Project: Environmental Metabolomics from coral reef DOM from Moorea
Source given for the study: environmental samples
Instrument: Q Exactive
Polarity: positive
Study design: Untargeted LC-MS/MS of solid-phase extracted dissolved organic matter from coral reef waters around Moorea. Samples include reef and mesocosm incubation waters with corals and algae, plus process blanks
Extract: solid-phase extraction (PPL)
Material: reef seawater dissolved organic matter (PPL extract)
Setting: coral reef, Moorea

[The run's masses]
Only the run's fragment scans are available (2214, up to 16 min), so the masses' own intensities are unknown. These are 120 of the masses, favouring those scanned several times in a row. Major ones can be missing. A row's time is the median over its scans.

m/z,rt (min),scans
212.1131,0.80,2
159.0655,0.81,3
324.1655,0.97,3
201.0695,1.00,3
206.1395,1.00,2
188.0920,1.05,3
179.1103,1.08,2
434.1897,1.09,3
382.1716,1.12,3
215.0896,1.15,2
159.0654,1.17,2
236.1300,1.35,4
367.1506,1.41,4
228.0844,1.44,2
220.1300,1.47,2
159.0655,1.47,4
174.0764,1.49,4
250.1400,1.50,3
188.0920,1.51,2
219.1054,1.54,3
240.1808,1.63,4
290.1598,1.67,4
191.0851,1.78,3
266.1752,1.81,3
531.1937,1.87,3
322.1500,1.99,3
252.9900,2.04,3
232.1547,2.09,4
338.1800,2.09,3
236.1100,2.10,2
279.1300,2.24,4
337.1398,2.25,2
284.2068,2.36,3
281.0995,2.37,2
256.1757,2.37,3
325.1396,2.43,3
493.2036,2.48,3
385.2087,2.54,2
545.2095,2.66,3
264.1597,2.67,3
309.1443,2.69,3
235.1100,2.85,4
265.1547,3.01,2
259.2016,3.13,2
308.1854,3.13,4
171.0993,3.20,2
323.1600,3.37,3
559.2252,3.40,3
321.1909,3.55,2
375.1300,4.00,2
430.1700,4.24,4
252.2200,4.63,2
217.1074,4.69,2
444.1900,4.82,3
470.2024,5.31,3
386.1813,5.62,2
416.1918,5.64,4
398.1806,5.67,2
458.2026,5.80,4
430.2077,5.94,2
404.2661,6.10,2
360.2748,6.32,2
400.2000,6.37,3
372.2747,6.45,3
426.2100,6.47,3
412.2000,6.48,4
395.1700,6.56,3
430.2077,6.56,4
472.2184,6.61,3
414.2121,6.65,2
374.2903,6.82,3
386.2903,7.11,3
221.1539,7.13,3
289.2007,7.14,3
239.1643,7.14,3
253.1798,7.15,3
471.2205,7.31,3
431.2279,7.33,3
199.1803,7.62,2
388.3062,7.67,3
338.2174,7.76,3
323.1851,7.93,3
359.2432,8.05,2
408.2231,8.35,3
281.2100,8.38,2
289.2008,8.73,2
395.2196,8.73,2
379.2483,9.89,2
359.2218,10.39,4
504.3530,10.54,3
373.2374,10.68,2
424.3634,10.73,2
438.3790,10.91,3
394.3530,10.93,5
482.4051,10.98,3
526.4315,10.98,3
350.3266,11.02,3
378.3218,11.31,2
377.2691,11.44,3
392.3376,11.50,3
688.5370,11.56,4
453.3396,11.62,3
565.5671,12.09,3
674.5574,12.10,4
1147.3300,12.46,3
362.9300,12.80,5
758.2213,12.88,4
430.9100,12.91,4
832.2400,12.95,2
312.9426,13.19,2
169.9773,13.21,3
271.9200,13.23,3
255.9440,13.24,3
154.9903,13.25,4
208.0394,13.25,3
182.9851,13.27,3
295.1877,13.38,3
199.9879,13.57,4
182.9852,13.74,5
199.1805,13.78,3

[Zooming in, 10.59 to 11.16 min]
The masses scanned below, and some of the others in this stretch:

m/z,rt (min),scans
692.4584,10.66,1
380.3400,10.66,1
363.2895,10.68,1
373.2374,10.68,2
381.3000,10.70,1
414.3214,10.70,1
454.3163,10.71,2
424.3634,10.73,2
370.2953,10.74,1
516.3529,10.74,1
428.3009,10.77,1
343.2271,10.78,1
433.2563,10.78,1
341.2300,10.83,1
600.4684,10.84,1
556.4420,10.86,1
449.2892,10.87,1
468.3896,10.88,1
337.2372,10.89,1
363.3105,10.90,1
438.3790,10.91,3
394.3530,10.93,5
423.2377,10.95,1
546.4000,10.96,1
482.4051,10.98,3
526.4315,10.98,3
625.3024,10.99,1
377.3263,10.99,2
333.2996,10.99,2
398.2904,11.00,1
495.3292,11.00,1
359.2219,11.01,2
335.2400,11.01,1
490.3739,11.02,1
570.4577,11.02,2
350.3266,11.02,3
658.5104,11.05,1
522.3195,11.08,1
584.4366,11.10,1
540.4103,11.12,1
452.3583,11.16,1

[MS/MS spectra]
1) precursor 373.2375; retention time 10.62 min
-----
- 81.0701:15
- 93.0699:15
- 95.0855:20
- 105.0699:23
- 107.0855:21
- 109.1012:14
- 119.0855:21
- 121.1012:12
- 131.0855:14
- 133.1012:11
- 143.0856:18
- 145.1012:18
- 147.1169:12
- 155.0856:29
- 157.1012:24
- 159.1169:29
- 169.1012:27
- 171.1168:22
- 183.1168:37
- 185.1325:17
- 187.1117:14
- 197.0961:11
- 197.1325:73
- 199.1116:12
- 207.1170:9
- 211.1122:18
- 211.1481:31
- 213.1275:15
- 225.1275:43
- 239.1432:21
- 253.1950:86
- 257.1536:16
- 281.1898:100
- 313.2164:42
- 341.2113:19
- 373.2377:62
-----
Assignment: Ion formula C23H33O4+; adduct and structure open.
Annotated peaks: 81.0701 C6H9+; 93.0699 C7H9+; 95.0855 C7H11+; 105.0699 C8H9+; 107.0855 C8H11+; 109.1012 C8H13+; 119.0855 C9H11+; 121.1012 C9H13+; 131.0855 C10H11+; 133.1012 C10H13+; 143.0856 C11H11+; 145.1012 C11H13+; 147.1169 C11H15+; 155.0856 C12H11+; 157.1012 C12H13+; 159.1169 C12H15+; 169.1012 C13H13+; 171.1168 C13H15+; 183.1168 C14H15+; 185.1325 C14H17+; 187.1117 C13H15O+; 197.0961 C14H13O+; 197.1325 C15H17+; 199.1116 C14H15O+; 211.1122 C15H15O+; 211.1481 C16H19+; 213.1275 C15H17O+; 225.1275 C16H17O+; 239.1432 C17H19O+; 253.1950 C19H25+; 257.1536 C17H21O2+; 281.1898 C20H25O+; 313.2164 C21H29O2+; 341.2113 C22H29O3+; 373.2377 precursor

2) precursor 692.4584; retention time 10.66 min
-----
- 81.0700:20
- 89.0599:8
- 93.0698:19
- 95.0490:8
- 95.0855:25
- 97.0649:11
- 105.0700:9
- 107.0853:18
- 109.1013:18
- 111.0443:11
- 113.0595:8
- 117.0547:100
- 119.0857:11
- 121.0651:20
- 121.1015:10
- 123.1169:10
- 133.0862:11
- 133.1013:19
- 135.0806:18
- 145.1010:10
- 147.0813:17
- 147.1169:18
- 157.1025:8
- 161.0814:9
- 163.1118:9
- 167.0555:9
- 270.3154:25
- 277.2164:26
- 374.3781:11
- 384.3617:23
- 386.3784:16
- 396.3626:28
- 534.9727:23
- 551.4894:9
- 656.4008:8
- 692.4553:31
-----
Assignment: Ion formula C35H66NO12+; adduct and structure open.
Annotated peaks: 81.0700 C6H9+; 89.0599 C4H9O2+; 93.0698 C7H9+; 95.0490 C6H7O+; 95.0855 C7H11+; 97.0649 C6H9O+; 105.0700 C8H9+; 107.0853 C8H11+; 109.1013 C8H13+; 111.0443 C6H7O2+; 113.0595 C6H9O2+; 117.0547 C5H9O3+; 119.0857 C9H11+; 121.0651 C8H9O+; 121.1015 C9H13+; 123.1169 C9H15+; 133.0862 C6H13O3+; 133.1013 C10H13+; 135.0806 C9H11O+; 145.1010 C11H13+; 147.0813 C10H11O+; 147.1169 C11H15+; 161.0814 C7H13O4+; 163.1118 C11H15O+; 167.0555 C5H11O6+; 270.3154 C18H40N+; 277.2164 C18H29O2+; 374.3781 C26H48N+; 386.3784 C27H48N+; 692.4553 precursor

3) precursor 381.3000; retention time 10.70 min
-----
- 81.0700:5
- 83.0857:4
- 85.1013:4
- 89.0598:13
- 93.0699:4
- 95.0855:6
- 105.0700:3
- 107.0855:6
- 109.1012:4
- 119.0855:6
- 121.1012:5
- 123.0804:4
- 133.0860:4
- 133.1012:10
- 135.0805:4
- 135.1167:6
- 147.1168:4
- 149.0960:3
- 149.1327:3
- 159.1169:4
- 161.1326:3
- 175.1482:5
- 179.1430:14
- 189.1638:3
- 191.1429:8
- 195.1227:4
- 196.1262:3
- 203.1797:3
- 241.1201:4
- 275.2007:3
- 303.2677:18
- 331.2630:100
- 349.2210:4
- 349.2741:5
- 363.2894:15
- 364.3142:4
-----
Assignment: Ion formula C23H41O4+; adduct and structure open.
Annotated peaks: 81.0700 C6H9+; 85.1013 C6H13+; 95.0855 C7H11+; 107.0855 C8H11+; 119.0855 C9H11+; 121.1012 C9H13+; 123.0804 C8H11O+; 133.1012 C10H13+; 135.0805 C9H11O+; 135.1167 C10H15+; 147.1168 C11H15+; 175.1482 C13H19+; 179.1430 C12H19O+; 191.1429 C13H19O+; 303.2677 C21H35O+; 331.2630 C22H35O2+; 349.2741 C22H37O3+; 363.2894 C23H39O3+

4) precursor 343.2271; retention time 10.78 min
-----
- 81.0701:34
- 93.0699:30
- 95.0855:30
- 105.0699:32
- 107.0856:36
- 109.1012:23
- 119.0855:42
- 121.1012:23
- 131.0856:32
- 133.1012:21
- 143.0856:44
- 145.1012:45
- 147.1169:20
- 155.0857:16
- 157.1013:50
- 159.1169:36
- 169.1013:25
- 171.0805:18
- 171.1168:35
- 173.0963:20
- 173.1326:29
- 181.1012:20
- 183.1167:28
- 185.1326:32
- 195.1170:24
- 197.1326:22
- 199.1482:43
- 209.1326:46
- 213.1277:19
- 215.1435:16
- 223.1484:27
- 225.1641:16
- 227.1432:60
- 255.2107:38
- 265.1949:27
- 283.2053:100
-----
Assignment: Ion formula C22H31O3+; adduct and structure open.
Annotated peaks: 81.0701 C6H9+; 93.0699 C7H9+; 95.0855 C7H11+; 105.0699 C8H9+; 107.0856 C8H11+; 109.1012 C8H13+; 119.0855 C9H11+; 121.1012 C9H13+; 131.0856 C10H11+; 133.1012 C10H13+; 143.0856 C11H11+; 145.1012 C11H13+; 147.1169 C11H15+; 155.0857 C12H11+; 157.1013 C12H13+; 159.1169 C12H15+; 169.1013 C13H13+; 171.0805 C12H11O+; 171.1168 C13H15+; 173.0963 C12H13O+; 173.1326 C13H17+; 181.1012 C14H13+; 183.1167 C14H15+; 185.1326 C14H17+; 195.1170 C15H15+; 197.1326 C15H17+; 199.1482 C15H19+; 209.1326 C16H17+; 213.1277 C15H17O+; 215.1435 C15H19O+; 223.1484 C17H19+; 225.1641 C17H21+; 227.1432 C16H19O+; 255.2107 C19H27+; 265.1949 C20H25+; 283.2053 C20H27O+

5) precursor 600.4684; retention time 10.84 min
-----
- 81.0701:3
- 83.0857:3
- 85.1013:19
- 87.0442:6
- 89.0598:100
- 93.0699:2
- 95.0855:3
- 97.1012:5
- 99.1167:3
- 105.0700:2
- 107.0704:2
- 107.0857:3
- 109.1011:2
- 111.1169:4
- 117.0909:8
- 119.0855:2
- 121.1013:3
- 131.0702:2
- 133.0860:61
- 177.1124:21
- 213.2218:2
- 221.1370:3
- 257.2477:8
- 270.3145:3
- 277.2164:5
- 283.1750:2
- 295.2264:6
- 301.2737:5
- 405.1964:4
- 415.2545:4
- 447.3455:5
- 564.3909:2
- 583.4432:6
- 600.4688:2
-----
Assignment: Likely formula C30H62O10 ([M+NH4]+, ion C30H66NO10+). Likely class: Organooxygen compounds.
Annotated peaks: 85.1013 C6H13+; 87.0442 C4H7O2+; 89.0598 C4H9O2+; 97.1012 C7H13+; 117.0909 C6H13O2+; 133.0860 C6H13O3+; 177.1124 C8H17O4+; 257.2477 C16H33O2+; 277.2164 C18H29O2+; 295.2264 C18H31O3+; 301.2737 C18H37O3+; 583.4432 C30H63O10+; 600.4688 precursor
Possible structures for C30H62O10 [M+NH4]+ (probability): CCCCCCCCCCOCC(C)OCC(C)OCCOCCOCCOCCOCCOCCOCCO, p=51%; Polidocanol, CCCCCCCCCCCCOCCOCCOCCOCCOCCOCCOCCOCCOCCO, p=3%; none of these, p=46%

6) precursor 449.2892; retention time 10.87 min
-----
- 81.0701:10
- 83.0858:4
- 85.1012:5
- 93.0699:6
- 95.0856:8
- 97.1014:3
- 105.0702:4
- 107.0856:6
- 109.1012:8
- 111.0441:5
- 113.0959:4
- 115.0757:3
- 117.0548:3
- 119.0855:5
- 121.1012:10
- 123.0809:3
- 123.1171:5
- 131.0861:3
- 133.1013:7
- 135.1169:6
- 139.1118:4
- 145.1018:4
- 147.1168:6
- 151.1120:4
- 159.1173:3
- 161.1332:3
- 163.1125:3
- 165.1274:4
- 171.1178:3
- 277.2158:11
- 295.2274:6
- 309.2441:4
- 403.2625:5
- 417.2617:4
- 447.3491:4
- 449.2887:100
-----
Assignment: Ion formula C26H41O6+; adduct and structure open.
Annotated peaks: 81.0701 C6H9+; 83.0858 C6H11+; 85.1012 C6H13+; 93.0699 C7H9+; 95.0856 C7H11+; 97.1014 C7H13+; 105.0702 C8H9+; 107.0856 C8H11+; 109.1012 C8H13+; 111.0441 C6H7O2+; 113.0959 C7H13O+; 115.0757 C6H11O2+; 117.0548 C5H9O3+; 119.0855 C9H11+; 121.1012 C9H13+; 123.0809 C8H11O+; 123.1171 C9H15+; 131.0861 C10H11+; 133.1013 C10H13+; 135.1169 C10H15+; 139.1118 C9H15O+; 145.1018 C11H13+; 147.1168 C11H15+; 151.1120 C10H15O+; 159.1173 C12H15+; 161.1332 C12H17+; 163.1125 C11H15O+; 165.1274 C11H17O+; 171.1178 C13H15+; 277.2158 C18H29O2+; 295.2274 C18H31O3+; 449.2887 precursor

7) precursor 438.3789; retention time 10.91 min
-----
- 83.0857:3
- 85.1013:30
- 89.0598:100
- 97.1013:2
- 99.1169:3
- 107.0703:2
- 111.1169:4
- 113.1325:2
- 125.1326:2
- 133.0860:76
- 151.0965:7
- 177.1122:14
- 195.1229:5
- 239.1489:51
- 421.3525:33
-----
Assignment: Likely formula C23H48O6 ([M+NH4]+, ion C23H52NO6+). Likely class: Organooxygen compounds.
Annotated peaks: 85.1013 C6H13+; 151.0965 C6H15O4+; 195.1229 C8H19O5+; 239.1489 C10H23O6+; 421.3525 C23H49O6+

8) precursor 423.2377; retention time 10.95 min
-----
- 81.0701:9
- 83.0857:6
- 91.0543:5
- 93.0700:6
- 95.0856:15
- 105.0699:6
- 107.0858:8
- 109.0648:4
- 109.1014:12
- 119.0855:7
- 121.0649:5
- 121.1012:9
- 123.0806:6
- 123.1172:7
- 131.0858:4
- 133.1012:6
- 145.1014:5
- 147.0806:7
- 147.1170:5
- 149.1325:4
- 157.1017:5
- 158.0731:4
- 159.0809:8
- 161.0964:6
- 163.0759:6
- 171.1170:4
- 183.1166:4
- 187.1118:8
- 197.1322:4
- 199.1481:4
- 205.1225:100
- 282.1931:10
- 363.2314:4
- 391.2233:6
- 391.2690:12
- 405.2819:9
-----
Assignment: Tentative composition C23H35O7+.
Annotated peaks: 81.0701 C6H9+; 83.0857 C6H11+; 91.0543 C7H7+; 93.0700 C7H9+; 95.0856 C7H11+; 105.0699 C8H9+; 107.0858 C8H11+; 109.1014 C8H13+; 119.0855 C9H11+; 121.0649 C8H9O+; 121.1012 C9H13+; 123.0806 C8H11O+; 123.1172 C9H15+; 131.0858 C10H11+; 133.1012 C10H13+; 145.1014 C11H13+; 147.0806 C10H11O+; 147.1170 C11H15+; 149.1325 C11H17+; 157.1017 C12H13+; 159.0809 C11H11O+; 161.0964 C11H13O+; 163.0759 C10H11O2+; 187.1118 C13H15O+; 197.1322 C15H17+; 205.1225 C13H17O2+

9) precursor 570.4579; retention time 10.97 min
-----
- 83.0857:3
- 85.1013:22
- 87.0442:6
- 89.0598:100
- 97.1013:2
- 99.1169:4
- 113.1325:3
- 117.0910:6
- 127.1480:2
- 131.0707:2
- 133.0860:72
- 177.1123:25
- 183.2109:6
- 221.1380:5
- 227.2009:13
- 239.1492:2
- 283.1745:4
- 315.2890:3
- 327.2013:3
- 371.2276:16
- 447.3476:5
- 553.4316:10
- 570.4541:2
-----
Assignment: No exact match. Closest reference: Polidocanol, CCCCCCCCCCCCOCCOCCOCCOCCOCCOCCOCCOCCOCCO ([M+NH4]+ 600.4681), shifted by -30.0106 (-CH2O). Ion C29H64NO9+, neutral C29H60O9. The link is tentative.
Annotated peaks: 83.0857 C6H11+; 85.1013 C6H13+; 87.0442 C4H7O2+; 89.0598 C4H9O2+; 97.1013 C7H13+; 99.1169 C7H15+; 113.1325 C8H17+; 117.0910 C6H13O2+; 127.1480 C9H19+; 131.0707 C6H11O3+; 133.0860 C6H13O3+; 177.1123 C8H17O4+; 183.2109 C13H27+; 221.1380 C10H21O5+; 239.1492 C10H23O6+; 283.1745 C12H27O7+; 327.2013 C14H31O8+; 371.2276 C16H35O9+; 553.4316 C29H61O9+; 570.4541 precursor

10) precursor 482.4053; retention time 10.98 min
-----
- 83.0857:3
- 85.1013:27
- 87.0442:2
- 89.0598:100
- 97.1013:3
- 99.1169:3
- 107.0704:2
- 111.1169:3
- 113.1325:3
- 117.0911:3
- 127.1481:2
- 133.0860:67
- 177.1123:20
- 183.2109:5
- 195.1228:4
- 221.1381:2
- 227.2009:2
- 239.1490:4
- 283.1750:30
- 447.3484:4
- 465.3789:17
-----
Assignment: Likely formula C25H52O7 ([M+NH4]+, ion C25H56NO7+). Likely class: Organooxygen compounds.
Annotated peaks: 85.1013 C6H13+; 183.2109 C13H27+; 283.1750 C12H27O7+; 465.3789 C25H53O7+

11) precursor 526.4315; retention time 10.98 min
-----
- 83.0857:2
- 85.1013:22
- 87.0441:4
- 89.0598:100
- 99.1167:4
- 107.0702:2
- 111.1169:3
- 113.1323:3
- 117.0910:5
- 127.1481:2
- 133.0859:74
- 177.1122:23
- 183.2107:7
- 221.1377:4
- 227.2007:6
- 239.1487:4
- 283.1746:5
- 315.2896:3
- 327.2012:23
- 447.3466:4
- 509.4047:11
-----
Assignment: Likely formula C27H56O8 ([M+NH4]+, ion C27H60NO8+). Likely class: Organooxygen compounds.
Annotated peaks: 85.1013 C6H13+; 117.0910 C6H13O2+; 183.2107 C13H27+; 227.2007 C14H27O2+; 239.1487 C10H23O6+; 283.1746 C12H27O7+; 327.2012 C14H31O8+; 509.4047 C27H57O8+
Possible structures for C27H56O8 [M+NH4]+ (probability): CCCCCCCCCCCCCOCCOCCOCCOCCOCCOCCOCCO, p=19%; CCCCCCCCCCCC(C)OCCOCCOCCOCCOCCOCCOCCO (in silico), p=10%; none of these, p=71%

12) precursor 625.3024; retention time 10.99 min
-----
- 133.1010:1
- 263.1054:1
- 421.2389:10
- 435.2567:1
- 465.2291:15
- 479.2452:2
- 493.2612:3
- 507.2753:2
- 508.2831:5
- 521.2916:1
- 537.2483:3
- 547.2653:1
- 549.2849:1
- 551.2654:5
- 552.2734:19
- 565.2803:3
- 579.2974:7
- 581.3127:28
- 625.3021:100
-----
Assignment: Likely formula C36H40N4O6 ([M+H]+, ion C36H41N4O6+). Likely class: Tetrapyrroles and derivatives.
Annotated peaks: 133.1010 C10H13+; 465.2291 C29H29N4O2+; 479.2452 C30H31N4O2+; 493.2612 C31H33N4O2+; 551.2654 C33H35N4O4+; 565.2803 C34H37N4O4+; 579.2974 C35H39N4O4+; 581.3127 C35H41N4O4+; 625.3021 precursor
Possible structures for C36H40N4O6 [M+H]+ (probability): C=Cc1c(C)c2cc3nc(c(CC(=O)OC)c4nc(cc5[nH]c(cc1[nH]2)c(C)c5CC)C(C)=C4C(=O)O)C(CCC(=O)OC)C3C, p=22%; none of these, p=78%

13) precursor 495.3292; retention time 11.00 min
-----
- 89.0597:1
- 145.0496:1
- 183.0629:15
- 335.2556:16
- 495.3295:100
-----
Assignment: Likely formula C26H48O7 ([M+Na]+, ion C26H48NaO7+).
Annotated peaks: 145.0496 C6H9O4+; 183.0629 C7H12NaO4+; 335.2556 C19H36NaO3+; 495.3295 precursor

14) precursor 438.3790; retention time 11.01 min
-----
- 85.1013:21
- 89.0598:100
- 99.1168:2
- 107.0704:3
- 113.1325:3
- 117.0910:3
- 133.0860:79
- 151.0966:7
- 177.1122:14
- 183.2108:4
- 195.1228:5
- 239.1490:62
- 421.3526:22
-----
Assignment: Likely formula C23H48O6 ([M+NH4]+, ion C23H52NO6+). Likely class: Organooxygen compounds.
Annotated peaks: 85.1013 C6H13+; 151.0966 C6H15O4+; 195.1228 C8H19O5+; 239.1490 C10H23O6+; 421.3526 C23H49O6+

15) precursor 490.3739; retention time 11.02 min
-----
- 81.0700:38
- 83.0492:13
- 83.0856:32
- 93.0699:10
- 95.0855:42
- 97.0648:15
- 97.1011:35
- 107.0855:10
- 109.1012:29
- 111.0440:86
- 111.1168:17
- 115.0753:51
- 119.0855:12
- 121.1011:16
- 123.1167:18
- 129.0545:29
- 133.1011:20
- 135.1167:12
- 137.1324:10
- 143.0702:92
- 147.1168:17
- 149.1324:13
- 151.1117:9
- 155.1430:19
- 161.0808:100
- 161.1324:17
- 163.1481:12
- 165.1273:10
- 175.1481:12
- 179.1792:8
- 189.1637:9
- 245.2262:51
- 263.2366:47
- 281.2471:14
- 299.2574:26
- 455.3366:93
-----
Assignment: Elutes with scan 13, and together they fit one molecule, C26H48O7, as [M+Na]+ there and [M+NH4]+ here. Tentatively CCCCCCCCC(O)C(CCCCCCCC(=O)OCC)OC(=O)CCCCC(=O)O or a related isomer (C26H48O7, [M+NH4]+).
Annotated peaks: 81.0700 C6H9+; 83.0492 C5H7O+; 83.0856 C6H11+; 93.0699 C7H9+; 95.0855 C7H11+; 97.0648 C6H9O+; 97.1011 C7H13+; 107.0855 C8H11+; 109.1012 C8H13+; 111.0440 C6H7O2+; 111.1168 C8H15+; 115.0753 C6H11O2+; 119.0855 C9H11+; 121.1011 C9H13+; 123.1167 C9H15+; 129.0545 C6H9O3+; 133.1011 C10H13+; 135.1167 C10H15+; 137.1324 C10H17+; 143.0702 C7H11O3+; 147.1168 C11H15+; 149.1324 C11H17+; 151.1117 C10H15O+; 155.1430 C10H19O+; 161.0808 C7H13O4+; 161.1324 C12H17+; 163.1481 C12H19+; 165.1273 C11H17O+; 175.1481 C13H19+; 179.1792 C13H23+; 189.1637 C14H21+; 245.2262 C18H29+; 263.2366 C18H31O+; 281.2471 C18H33O2+; 299.2574 C18H35O3+; 455.3366 C26H47O6+

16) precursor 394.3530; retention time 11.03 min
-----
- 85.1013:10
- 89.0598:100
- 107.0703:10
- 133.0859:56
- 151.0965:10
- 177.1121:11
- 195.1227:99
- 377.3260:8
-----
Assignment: Likely formula C21H44O5 ([M+NH4]+, ion C21H48NO5+). Likely class: Organooxygen compounds.
Annotated peaks: 85.1013 C6H13+; 107.0703 C4H11O3+; 151.0965 C6H15O4+; 195.1227 C8H19O5+; 377.3260 C21H45O5+
Possible structures for C21H44O5 [M+NH4]+ (probability): 2-[2-[2-(2-tridecoxyethoxy)ethoxy]ethoxy]ethanol, CCCCCCCCCCCCCOCCOCCOCCOCCO, p=13%; 2-[2-[2-(2-tridecan-7-yloxyethoxy)ethoxy]ethoxy]ethanol, CCCCCCC(CCCCCC)OCCOCCOCCOCCO, p=6%; CCCCCCCCCCCC(C)OCCOCCOCCOCCO (in silico), p=4%; none of these, p=77%

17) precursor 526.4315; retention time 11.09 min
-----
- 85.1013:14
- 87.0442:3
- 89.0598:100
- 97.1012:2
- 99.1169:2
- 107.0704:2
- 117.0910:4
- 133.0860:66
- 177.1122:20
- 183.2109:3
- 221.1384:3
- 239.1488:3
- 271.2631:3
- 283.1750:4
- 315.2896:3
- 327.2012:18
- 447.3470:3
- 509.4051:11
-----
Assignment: Likely formula C27H56O8 ([M+NH4]+, ion C27H60NO8+). Likely class: Organooxygen compounds.
Annotated peaks: 85.1013 C6H13+; 327.2012 C14H31O8+; 509.4051 C27H57O8+
Possible structures for C27H56O8 [M+NH4]+ (probability): CCCCCCCCCCCCCOCCOCCOCCOCCOCCOCCOCCO, p=19%; CCCCCCCCCCCC(C)OCCOCCOCCOCCOCCOCCOCCO (in silico), p=10%; none of these, p=71%

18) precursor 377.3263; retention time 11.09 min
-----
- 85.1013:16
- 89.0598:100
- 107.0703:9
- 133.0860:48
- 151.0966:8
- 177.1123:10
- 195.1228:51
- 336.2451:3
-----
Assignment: Comes out with scan 16, and the two masses fit one molecule, C21H44O5, as [M+NH4]+ there and [M+H]+ here. The ion is then C21H45O5+.
Annotated peaks: 85.1013 C6H13+; 107.0703 C4H11O3+; 151.0966 C6H15O4+; 195.1228 C8H19O5+
Possible structures for C21H44O5 [M+H]+ (probability): 2-[2-[2-(2-tridecoxyethoxy)ethoxy]ethoxy]ethanol, CCCCCCCCCCCCCOCCOCCOCCOCCO, p=43%; 2-[2-[2-[2-(11-methyldodecoxy)ethoxy]ethoxy]ethoxy]ethanol, CC(C)CCCCCCCCCCOCCOCCOCCOCCO, p=5%; none of these, p=52%

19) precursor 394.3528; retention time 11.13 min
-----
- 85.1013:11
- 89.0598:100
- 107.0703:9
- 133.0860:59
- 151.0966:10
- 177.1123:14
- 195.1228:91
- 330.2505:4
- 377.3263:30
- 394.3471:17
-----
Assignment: Likely formula C21H44O5 ([M+NH4]+, ion C21H48NO5+). Likely class: Organooxygen compounds.
Annotated peaks: 85.1013 C6H13+; 107.0703 C4H11O3+; 151.0966 C6H15O4+; 195.1228 C8H19O5+; 377.3263 C21H45O5+
Possible structures for C21H44O5 [M+NH4]+ (probability): 2-[2-[2-(2-tridecoxyethoxy)ethoxy]ethoxy]ethanol, CCCCCCCCCCCCCOCCOCCOCCOCCO, p=13%; 2-[2-[2-(2-tridecan-7-yloxyethoxy)ethoxy]ethoxy]ethanol, CCCCCCC(CCCCCC)OCCOCCOCCOCCO, p=6%; CCCCCCCCCCCC(C)OCCOCCOCCOCCO (in silico), p=4%; none of these, p=77%

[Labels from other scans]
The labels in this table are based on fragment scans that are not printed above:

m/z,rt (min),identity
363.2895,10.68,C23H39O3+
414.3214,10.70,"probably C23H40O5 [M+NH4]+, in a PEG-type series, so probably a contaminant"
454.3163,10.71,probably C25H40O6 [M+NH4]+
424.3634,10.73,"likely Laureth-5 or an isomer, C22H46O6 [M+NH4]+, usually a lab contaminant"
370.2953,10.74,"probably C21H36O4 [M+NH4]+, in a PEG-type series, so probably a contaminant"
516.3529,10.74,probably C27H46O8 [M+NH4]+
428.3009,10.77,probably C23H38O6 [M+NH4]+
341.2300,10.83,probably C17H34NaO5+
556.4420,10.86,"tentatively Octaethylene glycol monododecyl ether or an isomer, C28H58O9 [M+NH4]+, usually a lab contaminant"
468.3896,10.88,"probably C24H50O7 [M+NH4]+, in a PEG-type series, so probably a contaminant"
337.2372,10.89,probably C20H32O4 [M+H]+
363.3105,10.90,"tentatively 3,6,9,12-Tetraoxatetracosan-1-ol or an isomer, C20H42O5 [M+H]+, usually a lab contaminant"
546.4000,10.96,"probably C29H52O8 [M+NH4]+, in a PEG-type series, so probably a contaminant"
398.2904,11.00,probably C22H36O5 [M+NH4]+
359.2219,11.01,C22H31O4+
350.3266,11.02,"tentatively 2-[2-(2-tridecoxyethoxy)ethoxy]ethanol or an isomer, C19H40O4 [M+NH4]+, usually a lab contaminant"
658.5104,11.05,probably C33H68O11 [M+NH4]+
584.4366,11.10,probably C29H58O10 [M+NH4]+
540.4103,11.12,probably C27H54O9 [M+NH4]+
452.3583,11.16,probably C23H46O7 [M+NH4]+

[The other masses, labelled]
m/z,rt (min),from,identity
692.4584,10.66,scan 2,C35H66NO12+
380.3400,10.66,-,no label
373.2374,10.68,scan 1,C23H33O4+
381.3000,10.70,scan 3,C23H41O4+
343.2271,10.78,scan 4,C22H31O3+
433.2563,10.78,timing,probably [M+Na]+ of the molecule that gives 428.3009 (C23H38O6)
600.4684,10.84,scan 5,"probably C30H62O10 [M+NH4]+, in a PEG-type series, so probably a contaminant"
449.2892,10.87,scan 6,C26H41O6+
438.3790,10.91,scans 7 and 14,"probably C23H48O6 [M+NH4]+, in a PEG-type series, so probably a contaminant"
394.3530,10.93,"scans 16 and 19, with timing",probably [M+NH4]+ of the molecule that gives 377.3263 (C21H44O5)
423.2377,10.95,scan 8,tentatively C23H35O7+
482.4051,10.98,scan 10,"probably C25H52O7 [M+NH4]+, in a PEG-type series, so probably a contaminant"
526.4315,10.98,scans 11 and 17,"probably C27H56O8 [M+NH4]+, in a PEG-type series, so probably a contaminant"
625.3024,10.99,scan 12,probably C36H40N4O6 [M+H]+
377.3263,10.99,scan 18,probably C21H44O5 [M+H]+
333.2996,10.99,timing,"probably [M+H]+ of the molecule that gives 350.3266 (tentatively 2-[2-(2-tridecoxyethoxy)ethoxy]ethanol or an isomer), usually a lab contaminant"
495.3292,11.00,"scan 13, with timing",probably [M+Na]+ of the molecule that gives 490.3739 (C26H48O7)
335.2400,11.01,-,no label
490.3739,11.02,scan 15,"tentatively CCCCCCCCC(O)C(CCCCCCCC(=O)OCC)OC(=O)CCCCC(=O)O or an isomer, C26H48O7 [M+NH4]+"
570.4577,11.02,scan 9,"probably C29H60O9 [M+NH4]+, in a PEG-type series, so probably a contaminant"
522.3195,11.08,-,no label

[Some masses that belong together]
- At 10.77 min, 2 masses probably come from one molecule, C23H38O6: 428.3009 [M+NH4]+ and 433.2563 [M+Na]+.
- At 10.99 min, 2 masses probably come from one molecule, C21H44O5: 377.3263 [M+H]+ and 394.3530 [M+NH4]+.
- At 11.02 min, 2 masses probably come from one molecule, tentatively CCCCCCCCC(O)C(CCCCCCCC(=O)OCC)OC(=O)CCCCC(=O)O or an isomer (C26H48O7): 490.3739 [M+NH4]+ and 495.3292 [M+Na]+.
- At 11.02 min, 2 masses probably come from one molecule, tentatively 2-[2-(2-tridecoxyethoxy)ethoxy]ethanol or an isomer (C19H40O4), usually a lab contaminant: 350.3266 [M+NH4]+ and 333.2996 [M+H]+.